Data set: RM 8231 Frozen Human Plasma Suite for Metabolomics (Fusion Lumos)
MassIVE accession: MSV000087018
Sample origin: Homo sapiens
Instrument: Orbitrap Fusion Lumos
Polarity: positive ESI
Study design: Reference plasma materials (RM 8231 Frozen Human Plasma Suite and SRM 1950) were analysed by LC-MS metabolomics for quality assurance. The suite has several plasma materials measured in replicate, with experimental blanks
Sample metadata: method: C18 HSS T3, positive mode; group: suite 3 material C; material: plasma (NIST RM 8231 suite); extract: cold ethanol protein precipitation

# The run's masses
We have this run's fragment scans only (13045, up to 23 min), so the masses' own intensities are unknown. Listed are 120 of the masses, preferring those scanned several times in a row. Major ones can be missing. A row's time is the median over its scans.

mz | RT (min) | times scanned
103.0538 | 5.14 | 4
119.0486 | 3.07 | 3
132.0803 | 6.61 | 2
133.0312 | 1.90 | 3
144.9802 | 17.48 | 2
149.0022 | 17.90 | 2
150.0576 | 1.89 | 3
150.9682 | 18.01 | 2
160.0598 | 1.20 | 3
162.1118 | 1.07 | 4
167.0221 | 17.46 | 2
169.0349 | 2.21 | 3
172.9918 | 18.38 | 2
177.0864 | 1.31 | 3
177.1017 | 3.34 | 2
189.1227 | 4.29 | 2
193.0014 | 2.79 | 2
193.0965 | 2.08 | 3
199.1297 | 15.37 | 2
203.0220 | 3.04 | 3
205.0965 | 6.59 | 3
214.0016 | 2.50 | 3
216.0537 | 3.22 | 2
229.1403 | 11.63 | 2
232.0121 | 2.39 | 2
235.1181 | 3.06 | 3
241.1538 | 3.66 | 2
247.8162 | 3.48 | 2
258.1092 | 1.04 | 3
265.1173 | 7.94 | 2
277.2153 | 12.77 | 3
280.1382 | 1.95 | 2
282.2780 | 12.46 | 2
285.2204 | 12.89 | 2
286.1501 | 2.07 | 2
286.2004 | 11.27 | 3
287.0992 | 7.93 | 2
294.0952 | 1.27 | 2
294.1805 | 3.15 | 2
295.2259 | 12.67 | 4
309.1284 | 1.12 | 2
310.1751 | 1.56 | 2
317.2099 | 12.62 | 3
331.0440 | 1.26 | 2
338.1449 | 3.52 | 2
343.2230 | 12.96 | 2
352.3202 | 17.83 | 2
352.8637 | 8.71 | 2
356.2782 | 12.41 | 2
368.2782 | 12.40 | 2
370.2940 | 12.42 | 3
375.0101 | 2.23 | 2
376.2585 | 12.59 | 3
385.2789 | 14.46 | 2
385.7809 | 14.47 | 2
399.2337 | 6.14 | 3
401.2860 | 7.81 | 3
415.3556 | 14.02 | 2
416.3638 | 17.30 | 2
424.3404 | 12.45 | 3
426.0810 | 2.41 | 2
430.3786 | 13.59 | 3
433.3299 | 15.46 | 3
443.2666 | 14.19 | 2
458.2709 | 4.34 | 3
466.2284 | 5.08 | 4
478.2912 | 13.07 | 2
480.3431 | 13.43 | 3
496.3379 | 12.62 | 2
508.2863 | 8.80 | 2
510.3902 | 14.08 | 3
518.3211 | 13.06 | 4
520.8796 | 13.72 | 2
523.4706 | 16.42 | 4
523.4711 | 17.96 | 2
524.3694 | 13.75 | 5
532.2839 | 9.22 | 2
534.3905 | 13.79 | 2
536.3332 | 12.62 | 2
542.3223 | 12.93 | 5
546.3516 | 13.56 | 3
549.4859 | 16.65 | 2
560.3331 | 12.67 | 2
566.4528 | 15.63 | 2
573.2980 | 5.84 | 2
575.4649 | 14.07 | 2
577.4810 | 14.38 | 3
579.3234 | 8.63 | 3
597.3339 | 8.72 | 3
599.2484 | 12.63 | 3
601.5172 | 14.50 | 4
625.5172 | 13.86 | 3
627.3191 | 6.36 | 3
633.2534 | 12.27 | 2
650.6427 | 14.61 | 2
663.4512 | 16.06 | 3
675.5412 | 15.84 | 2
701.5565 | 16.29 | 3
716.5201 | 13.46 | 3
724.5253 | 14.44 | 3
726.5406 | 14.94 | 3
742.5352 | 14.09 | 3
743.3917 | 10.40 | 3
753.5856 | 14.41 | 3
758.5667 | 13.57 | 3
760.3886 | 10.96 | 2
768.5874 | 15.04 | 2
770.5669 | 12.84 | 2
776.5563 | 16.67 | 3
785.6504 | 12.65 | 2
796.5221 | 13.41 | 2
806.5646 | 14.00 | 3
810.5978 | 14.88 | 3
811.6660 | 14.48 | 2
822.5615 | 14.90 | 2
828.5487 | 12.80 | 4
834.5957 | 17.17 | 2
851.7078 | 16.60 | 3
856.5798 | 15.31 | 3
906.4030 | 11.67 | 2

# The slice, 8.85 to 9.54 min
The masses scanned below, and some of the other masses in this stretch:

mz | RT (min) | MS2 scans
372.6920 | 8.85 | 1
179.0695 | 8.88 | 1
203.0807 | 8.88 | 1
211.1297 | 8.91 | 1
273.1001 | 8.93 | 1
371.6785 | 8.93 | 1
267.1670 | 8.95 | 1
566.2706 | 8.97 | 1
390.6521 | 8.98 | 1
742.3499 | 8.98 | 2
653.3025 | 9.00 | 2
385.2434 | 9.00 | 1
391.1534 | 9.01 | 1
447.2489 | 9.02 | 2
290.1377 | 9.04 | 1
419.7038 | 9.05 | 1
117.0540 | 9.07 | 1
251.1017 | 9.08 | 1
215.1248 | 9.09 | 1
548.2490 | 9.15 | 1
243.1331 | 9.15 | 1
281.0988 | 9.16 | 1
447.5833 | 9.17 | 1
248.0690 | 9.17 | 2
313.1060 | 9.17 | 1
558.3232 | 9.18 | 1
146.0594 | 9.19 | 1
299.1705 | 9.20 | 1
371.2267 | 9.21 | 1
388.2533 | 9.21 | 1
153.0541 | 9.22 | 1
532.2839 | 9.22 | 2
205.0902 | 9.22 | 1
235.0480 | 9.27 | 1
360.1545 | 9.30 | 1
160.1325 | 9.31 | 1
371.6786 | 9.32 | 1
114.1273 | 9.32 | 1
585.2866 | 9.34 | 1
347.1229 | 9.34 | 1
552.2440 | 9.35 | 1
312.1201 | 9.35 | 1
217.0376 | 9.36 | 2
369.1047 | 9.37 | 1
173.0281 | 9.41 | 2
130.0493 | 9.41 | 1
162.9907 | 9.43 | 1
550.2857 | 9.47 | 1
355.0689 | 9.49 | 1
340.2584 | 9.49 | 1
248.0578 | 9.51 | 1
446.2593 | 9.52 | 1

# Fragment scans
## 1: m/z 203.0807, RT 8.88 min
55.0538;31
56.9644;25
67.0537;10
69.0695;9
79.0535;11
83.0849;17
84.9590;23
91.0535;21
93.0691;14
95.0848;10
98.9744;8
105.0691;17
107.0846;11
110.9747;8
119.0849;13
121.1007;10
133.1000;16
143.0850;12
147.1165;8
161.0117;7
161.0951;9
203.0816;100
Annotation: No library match. No confident formula. Small ions: 121.1007 C9H13+, 119.0849 C9H11+, 107.0846 C8H11+, 105.0691 C8H9+, 95.0848 C7H11+, 93.0691 C7H9+, 91.0535 C7H7+, 83.0849 C6H11+, 79.0535 C6H7+, 69.0695 C5H9+, 67.0537 C5H7+, 55.0538 C4H7+. Commonly read as 91.0535 (benzyl or tropylium), though other structures fit.

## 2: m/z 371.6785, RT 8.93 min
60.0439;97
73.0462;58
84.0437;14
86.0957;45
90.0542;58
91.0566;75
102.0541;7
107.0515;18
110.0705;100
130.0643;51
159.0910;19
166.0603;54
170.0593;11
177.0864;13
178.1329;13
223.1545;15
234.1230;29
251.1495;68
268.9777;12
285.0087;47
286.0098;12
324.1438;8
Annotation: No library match. No confident formula. Small ions: 159.0910 C10H11N2+, 130.0643 C9H8N+, 110.0705 C5H8N3+, 102.0541 C4H8NO2+, 90.0542 C3H8NO2+, 86.0957 C5H12N+, 84.0437 C4H6NO+, 60.0439 C2H6NO+. Commonly read as 159.0910 (tryptophan immonium), 130.0643 (indole methylene), 110.0705 (histidine immonium), though other structures fit.

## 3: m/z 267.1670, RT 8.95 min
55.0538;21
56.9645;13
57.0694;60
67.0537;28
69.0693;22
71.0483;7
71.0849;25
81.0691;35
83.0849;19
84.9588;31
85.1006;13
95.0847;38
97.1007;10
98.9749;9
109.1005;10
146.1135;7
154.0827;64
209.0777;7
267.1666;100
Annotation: Tentatively Leucylleucine, CC(C)CC(N)C(=O)NC(CC(C)C)C(=O)O or a related isomer (C12H24N2O3, [M+Na]+). Likely class: Carboxylic acids and derivatives. This ion alone may not settle the call.
Assigned peaks:
- m/z 55.0538 C4H7+
- m/z 57.0694 C4H9+
- m/z 67.0537 C5H7+
- m/z 69.0693 C5H9+ loss of C7H15N2NaO3
- m/z 71.0483 C4H7O+ loss of C8H17N2NaO2
- m/z 71.0849 C5H11+ loss of C7H13N2NaO3
- m/z 81.0691 C6H9+ loss of C6H15N2NaO3
- m/z 83.0849 C6H11+ loss of C6H13N2NaO3
- m/z 85.1006 C6H13+ loss of C6H11N2NaO3
- m/z 95.0847 C7H11+ loss of C5H13N2NaO3
- m/z 97.1007 C7H13+ loss of C5H11N2NaO3
- m/z 109.1005 C8H13+ loss of C4H11N2NaO3
- m/z 154.0827 C6H13NNaO2+ loss of C6H11NO
- m/z 267.1666 C12H24N2NaO3+ precursor

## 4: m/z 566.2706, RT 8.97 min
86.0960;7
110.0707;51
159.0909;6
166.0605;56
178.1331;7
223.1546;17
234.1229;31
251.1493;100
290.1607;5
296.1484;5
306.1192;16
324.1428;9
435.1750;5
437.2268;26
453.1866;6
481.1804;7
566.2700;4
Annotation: Ion formula probably C28H36N7O6+.
Assigned peaks:
- m/z 86.0960 C5H12N+
- m/z 110.0707 C5H8N3+
- m/z 159.0909 C10H11N2+
- m/z 166.0605 C7H8N3O2+
- m/z 178.1331 C10H16N3+
- m/z 223.1546 C11H19N4O+
- m/z 234.1229 C12H16N3O2+
- m/z 251.1493 C12H19N4O2+
- m/z 296.1484 C16H18N5O+
- m/z 306.1192 C15H18N2O5+•
- m/z 435.1750 C22H23N6O4+ loss of C6H13NO2
- m/z 437.2268 C23H29N6O3+ loss of C5H7NO3
- m/z 481.1804 C23H25N6O6+ loss of C5H11N
- m/z 566.2700 C28H36N7O6+ precursor

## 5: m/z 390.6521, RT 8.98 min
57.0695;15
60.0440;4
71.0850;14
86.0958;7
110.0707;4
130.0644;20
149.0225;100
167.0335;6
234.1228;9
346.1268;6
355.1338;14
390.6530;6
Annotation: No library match. No confident formula. Small ions: 130.0644 C9H8N+, 86.0958 C5H12N+, 71.0850 C5H11+, 57.0695 C4H9+. Commonly read as 130.0644 (indole methylene), though other structures fit.

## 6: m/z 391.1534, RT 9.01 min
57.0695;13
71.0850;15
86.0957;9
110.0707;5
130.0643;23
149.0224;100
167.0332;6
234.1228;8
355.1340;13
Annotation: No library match. No confident formula. Small ions: 130.0643 C9H8N+, 86.0957 C5H12N+, 71.0850 C5H11+, 57.0695 C4H9+. Commonly read as 130.0643 (indole methylene), though other structures fit.

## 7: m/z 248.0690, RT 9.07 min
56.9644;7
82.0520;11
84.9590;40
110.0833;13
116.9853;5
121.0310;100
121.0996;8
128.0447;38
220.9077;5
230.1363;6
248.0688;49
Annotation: [M+H]+ of C8H13N3O4S, probably tinidazole, CCS(=O)(=O)CCn1c([N+](=O)[O-])cnc1C. Likely class: Azoles.
Assigned peaks:
- m/z 121.0310 C4H9O2S+ loss of C4H5N3O2
- m/z 128.0447 C4H6N3O2+ loss of C4H8O2S
- m/z 248.0688 C8H14N3O4S+ precursor
Structure candidates for C8H13N3O4S [M+H]+, most likely first:
- tinidazole, CCS(=O)(=O)CCn1c([N+](=O)[O-])cnc1C, p=88%
- not listed, p=12%

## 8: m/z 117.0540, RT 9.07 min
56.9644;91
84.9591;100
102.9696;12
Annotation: Ion formula probably C5H9O3+. This spectrum alone may not be enough to confirm it. Some main peaks are unassigned, so the spectrum may be mixed.

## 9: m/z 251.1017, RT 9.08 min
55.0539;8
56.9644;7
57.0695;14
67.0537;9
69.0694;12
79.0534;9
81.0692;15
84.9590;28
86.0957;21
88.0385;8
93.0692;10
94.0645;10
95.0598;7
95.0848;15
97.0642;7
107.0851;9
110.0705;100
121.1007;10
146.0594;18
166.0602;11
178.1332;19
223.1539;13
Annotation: The ion is C12H15N2O4+. This scan alone may not settle the call. Some main peaks are unassigned, so the spectrum may be mixed.

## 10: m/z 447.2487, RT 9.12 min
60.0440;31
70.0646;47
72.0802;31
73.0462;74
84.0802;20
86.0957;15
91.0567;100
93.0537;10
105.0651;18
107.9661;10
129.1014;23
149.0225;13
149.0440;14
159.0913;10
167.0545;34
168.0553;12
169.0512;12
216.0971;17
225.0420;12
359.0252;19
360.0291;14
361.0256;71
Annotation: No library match. No confident formula. Small ions: 129.1014 C6H13N2O+, 105.0651 C3H9N2O2+, 93.0537 C3H9O3+, 86.0957 C5H12N+, 84.0802 C5H10N+, 72.0802 C4H10N+, 70.0646 C4H8N+, 60.0440 C2H6NO+. Commonly read as 86.0957 (leucine or isoleucine immonium), 84.0802 (lysine or pipecolate immonium), 70.0646 (proline immonium), though other structures fit.

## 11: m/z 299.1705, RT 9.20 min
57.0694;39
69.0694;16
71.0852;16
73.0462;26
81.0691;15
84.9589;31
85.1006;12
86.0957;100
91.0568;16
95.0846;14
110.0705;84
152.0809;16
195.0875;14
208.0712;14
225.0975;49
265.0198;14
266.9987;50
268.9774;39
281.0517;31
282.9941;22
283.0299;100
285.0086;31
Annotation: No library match. No confident formula. Small ions: 152.0809 C7H10N3O+, 110.0705 C5H8N3+, 95.0846 C7H11+, 86.0957 C5H12N+, 85.1006 C6H13+, 81.0691 C6H9+, 71.0852 C5H11+, 69.0694 C5H9+, 57.0694 C4H9+. Commonly read as 110.0705 (histidine immonium), 86.0957 (leucine or isoleucine immonium), though other structures fit.

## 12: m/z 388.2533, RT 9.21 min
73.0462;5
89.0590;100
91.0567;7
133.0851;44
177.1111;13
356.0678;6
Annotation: [M+NH4]+ of C16H34O9, probably Octaethylene glycol, OCCOCCOCCOCCOCCOCCOCCOCCO. Likely class: Organooxygen compounds.
Assigned peaks:
- m/z 89.0590 C4H9O2+
- m/z 133.0851 C6H13O3+
- m/z 177.1111 C8H17O4+
Structure candidates for C16H34O9 [M+NH4]+, most likely first:
- Octaethylene glycol, OCCOCCOCCOCCOCCOCCOCCOCCO, p=90%
- not listed, p=10%

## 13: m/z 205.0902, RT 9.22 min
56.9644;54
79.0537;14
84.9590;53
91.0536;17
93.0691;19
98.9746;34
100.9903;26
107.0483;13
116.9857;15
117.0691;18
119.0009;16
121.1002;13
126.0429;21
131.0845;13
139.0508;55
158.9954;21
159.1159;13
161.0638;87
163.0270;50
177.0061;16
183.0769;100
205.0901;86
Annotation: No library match. No confident formula. Small ions: 159.1159 C12H15+, 131.0845 C10H11+.

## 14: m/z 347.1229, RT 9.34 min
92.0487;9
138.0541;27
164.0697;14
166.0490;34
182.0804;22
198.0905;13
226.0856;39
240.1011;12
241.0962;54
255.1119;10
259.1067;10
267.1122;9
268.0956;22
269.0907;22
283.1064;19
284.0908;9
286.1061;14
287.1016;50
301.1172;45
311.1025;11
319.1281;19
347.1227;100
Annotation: Likely formula C17H18N2O6 ([M+H]+, ion C17H19N2O6+).
Assigned peaks:
- m/z 92.0487 C6H6N+
- m/z 138.0541 C7H8NO2+
- m/z 164.0697 C9H10NO2+ loss of C8H9NO4
- m/z 166.0490 C8H8NO3+ loss of C9H11NO3
- m/z 182.0804 C9H12NO3+ loss of C8H7NO3
- m/z 198.0905 C13H12NO+ loss of C4H7NO5
- m/z 226.0856 C14H12NO2+ loss of C3H7NO4
- m/z 240.1011 C15H14NO2+ loss of C2H5NO4
- m/z 241.0962 C14H13N2O2+ loss of C3H6O4
- m/z 255.1119 C15H15N2O2+ loss of C2H4O4
- m/z 259.1067 C14H15N2O3+ loss of C3H4O3
- m/z 268.0956 C16H14NO3+ loss of CH5NO3
- m/z 269.0907 C15H13N2O3+ loss of C2H6O3
- m/z 283.1064 C16H15N2O3+ loss of CH2O2 + H2O
- m/z 284.0908 C16H14NO4+ loss of CH5NO2
- m/z 286.1061 C16H16NO4+ loss of CH3NO2
- m/z 287.1016 C15H15N2O4+ loss of C2H4O2
- m/z 301.1172 C16H17N2O4+ loss of CH2O2
- m/z 347.1227 C17H19N2O6+ precursor

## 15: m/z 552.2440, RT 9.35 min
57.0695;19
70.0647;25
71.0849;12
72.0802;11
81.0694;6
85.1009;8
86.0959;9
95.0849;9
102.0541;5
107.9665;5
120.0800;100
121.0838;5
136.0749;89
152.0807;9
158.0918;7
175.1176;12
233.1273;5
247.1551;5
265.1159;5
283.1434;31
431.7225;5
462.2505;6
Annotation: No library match. No confident formula. Small ions: 158.0918 C6H12N3O2+, 152.0807 C7H10N3O+, 136.0749 C8H10NO+, 120.0800 C8H10N+, 102.0541 C4H8NO2+, 95.0849 C7H11+, 86.0959 C5H12N+, 85.1009 C6H13+, 81.0694 C6H9+, 72.0802 C4H10N+, 71.0849 C5H11+, 70.0647 C4H8N+, 57.0695 C4H9+. Commonly read as 136.0749 (tyrosine immonium), 120.0800 (phenylalanine immonium), 70.0647 (proline immonium), though other structures fit.

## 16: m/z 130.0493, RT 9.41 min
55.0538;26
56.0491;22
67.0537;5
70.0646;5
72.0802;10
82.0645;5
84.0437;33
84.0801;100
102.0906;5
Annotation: Likely formula C5H7NO3 ([M+H]+, ion C5H8NO3+).

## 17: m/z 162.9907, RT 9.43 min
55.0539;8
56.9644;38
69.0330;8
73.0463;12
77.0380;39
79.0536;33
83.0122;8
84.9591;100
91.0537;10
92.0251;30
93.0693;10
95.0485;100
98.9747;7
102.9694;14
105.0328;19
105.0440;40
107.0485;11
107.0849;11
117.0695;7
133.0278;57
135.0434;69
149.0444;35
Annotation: Likely calcium adduct ion: CaC3H7O5+.

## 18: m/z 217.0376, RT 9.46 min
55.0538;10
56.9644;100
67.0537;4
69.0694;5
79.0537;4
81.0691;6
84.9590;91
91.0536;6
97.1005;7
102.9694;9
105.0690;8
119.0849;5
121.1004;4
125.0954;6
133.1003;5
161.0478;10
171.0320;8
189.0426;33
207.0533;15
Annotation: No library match. No confident formula. Precursor loses CO to 189.0426. Small ions: 81.0691 C6H9+, 69.0694 C5H9+, 55.0538 C4H7+.

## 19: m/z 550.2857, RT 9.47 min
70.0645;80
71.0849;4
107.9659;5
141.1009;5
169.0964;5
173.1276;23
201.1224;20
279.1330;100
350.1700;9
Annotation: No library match. No confident formula. Small ions: 173.1276 C8H17N2O2+, 141.1009 C7H13N2O+, 70.0645 C4H8N+. Commonly read as 70.0645 (proline immonium), though other structures fit.

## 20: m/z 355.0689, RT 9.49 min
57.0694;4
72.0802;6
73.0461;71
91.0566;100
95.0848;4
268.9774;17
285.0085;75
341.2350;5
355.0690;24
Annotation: Reads as siloxane background ion.

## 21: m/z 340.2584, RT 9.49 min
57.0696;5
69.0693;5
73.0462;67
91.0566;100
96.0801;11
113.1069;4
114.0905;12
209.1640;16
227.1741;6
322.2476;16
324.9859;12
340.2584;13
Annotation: Ion formula probably C18H34N3O3+. This spectrum alone may not be enough to confirm it. Some main peaks are unassigned, so the spectrum may be mixed.

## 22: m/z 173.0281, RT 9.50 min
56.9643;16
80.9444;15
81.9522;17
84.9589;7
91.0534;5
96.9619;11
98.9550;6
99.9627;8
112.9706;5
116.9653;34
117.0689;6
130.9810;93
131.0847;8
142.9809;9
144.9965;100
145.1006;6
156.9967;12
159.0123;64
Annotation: Reads as inorganic or metal-containing ion. This scan alone may not settle the call.

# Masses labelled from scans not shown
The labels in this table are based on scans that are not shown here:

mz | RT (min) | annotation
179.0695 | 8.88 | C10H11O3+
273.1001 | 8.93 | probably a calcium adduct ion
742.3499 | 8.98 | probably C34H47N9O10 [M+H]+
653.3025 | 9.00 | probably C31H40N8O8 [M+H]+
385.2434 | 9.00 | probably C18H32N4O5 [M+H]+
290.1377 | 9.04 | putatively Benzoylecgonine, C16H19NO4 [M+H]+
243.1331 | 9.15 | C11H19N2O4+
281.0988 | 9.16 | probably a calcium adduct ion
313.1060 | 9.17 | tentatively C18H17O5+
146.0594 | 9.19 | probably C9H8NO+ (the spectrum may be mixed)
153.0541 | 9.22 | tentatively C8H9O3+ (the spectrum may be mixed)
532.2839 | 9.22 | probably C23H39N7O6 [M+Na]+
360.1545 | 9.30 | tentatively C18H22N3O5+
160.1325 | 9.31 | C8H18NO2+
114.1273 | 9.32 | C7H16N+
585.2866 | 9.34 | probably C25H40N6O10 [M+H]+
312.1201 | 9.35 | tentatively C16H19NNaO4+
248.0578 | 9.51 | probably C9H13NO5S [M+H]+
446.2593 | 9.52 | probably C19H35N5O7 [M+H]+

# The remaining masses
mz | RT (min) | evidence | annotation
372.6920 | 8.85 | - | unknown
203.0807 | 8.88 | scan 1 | unknown
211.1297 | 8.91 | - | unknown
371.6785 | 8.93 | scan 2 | unknown
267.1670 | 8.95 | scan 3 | tentatively Leucylleucine or an isomer, C12H24N2O3 [M+Na]+
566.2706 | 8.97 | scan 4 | tentatively C28H36N7O6+
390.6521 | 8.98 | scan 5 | unknown
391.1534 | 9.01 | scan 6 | unknown
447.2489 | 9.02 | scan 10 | unknown
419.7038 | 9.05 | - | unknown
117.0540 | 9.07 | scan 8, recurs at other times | tentatively C5H9O3+ (the spectrum may be mixed) (perhaps background, or a peak's tail)
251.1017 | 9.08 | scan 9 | probably C12H15N2O4+ (the spectrum may be mixed)
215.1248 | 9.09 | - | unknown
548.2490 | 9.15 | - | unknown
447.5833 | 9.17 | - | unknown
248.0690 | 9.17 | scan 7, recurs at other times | likely tinidazole, C8H13N3O4S [M+H]+ (perhaps background, or a peak's tail)
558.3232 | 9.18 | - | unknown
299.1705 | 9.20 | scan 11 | unknown
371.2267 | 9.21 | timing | probably [M+H]+ of the molecule that gives 388.2533 (likely Octaethylene glycol), usually a lab contaminant
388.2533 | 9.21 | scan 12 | likely Octaethylene glycol, C16H34O9 [M+NH4]+, usually a lab contaminant
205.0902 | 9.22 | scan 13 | unknown
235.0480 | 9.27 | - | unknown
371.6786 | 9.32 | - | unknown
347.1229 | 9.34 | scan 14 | probably C17H18N2O6 [M+H]+
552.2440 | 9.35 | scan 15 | unknown
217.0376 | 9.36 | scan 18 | unknown
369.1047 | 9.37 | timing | probably [M+Na]+ of the molecule that gives 347.1229 (C17H18N2O6)
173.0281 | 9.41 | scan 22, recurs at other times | probably an inorganic or metal-containing ion (perhaps background, or a peak's tail)
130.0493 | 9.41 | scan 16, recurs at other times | probably C5H7NO3 [M+H]+ (perhaps background, or a peak's tail)
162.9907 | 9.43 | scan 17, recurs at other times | probably a calcium adduct ion (perhaps background, or a peak's tail)
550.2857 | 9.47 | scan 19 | unknown
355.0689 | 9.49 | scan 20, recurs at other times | probably a siloxane background ion (perhaps background, or a peak's tail)
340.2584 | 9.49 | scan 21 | tentatively C18H34N3O3+ (the spectrum may be mixed)

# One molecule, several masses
- At 9.21 min, 2 masses probably come from one molecule, likely Octaethylene glycol (C16H34O9), usually a lab contaminant: 388.2533 [M+NH4]+ and 371.2267 [M+H]+.
- At 9.34 min, 2 masses probably come from one molecule, C17H18N2O6: 347.1229 [M+H]+ and 369.1047 [M+Na]+.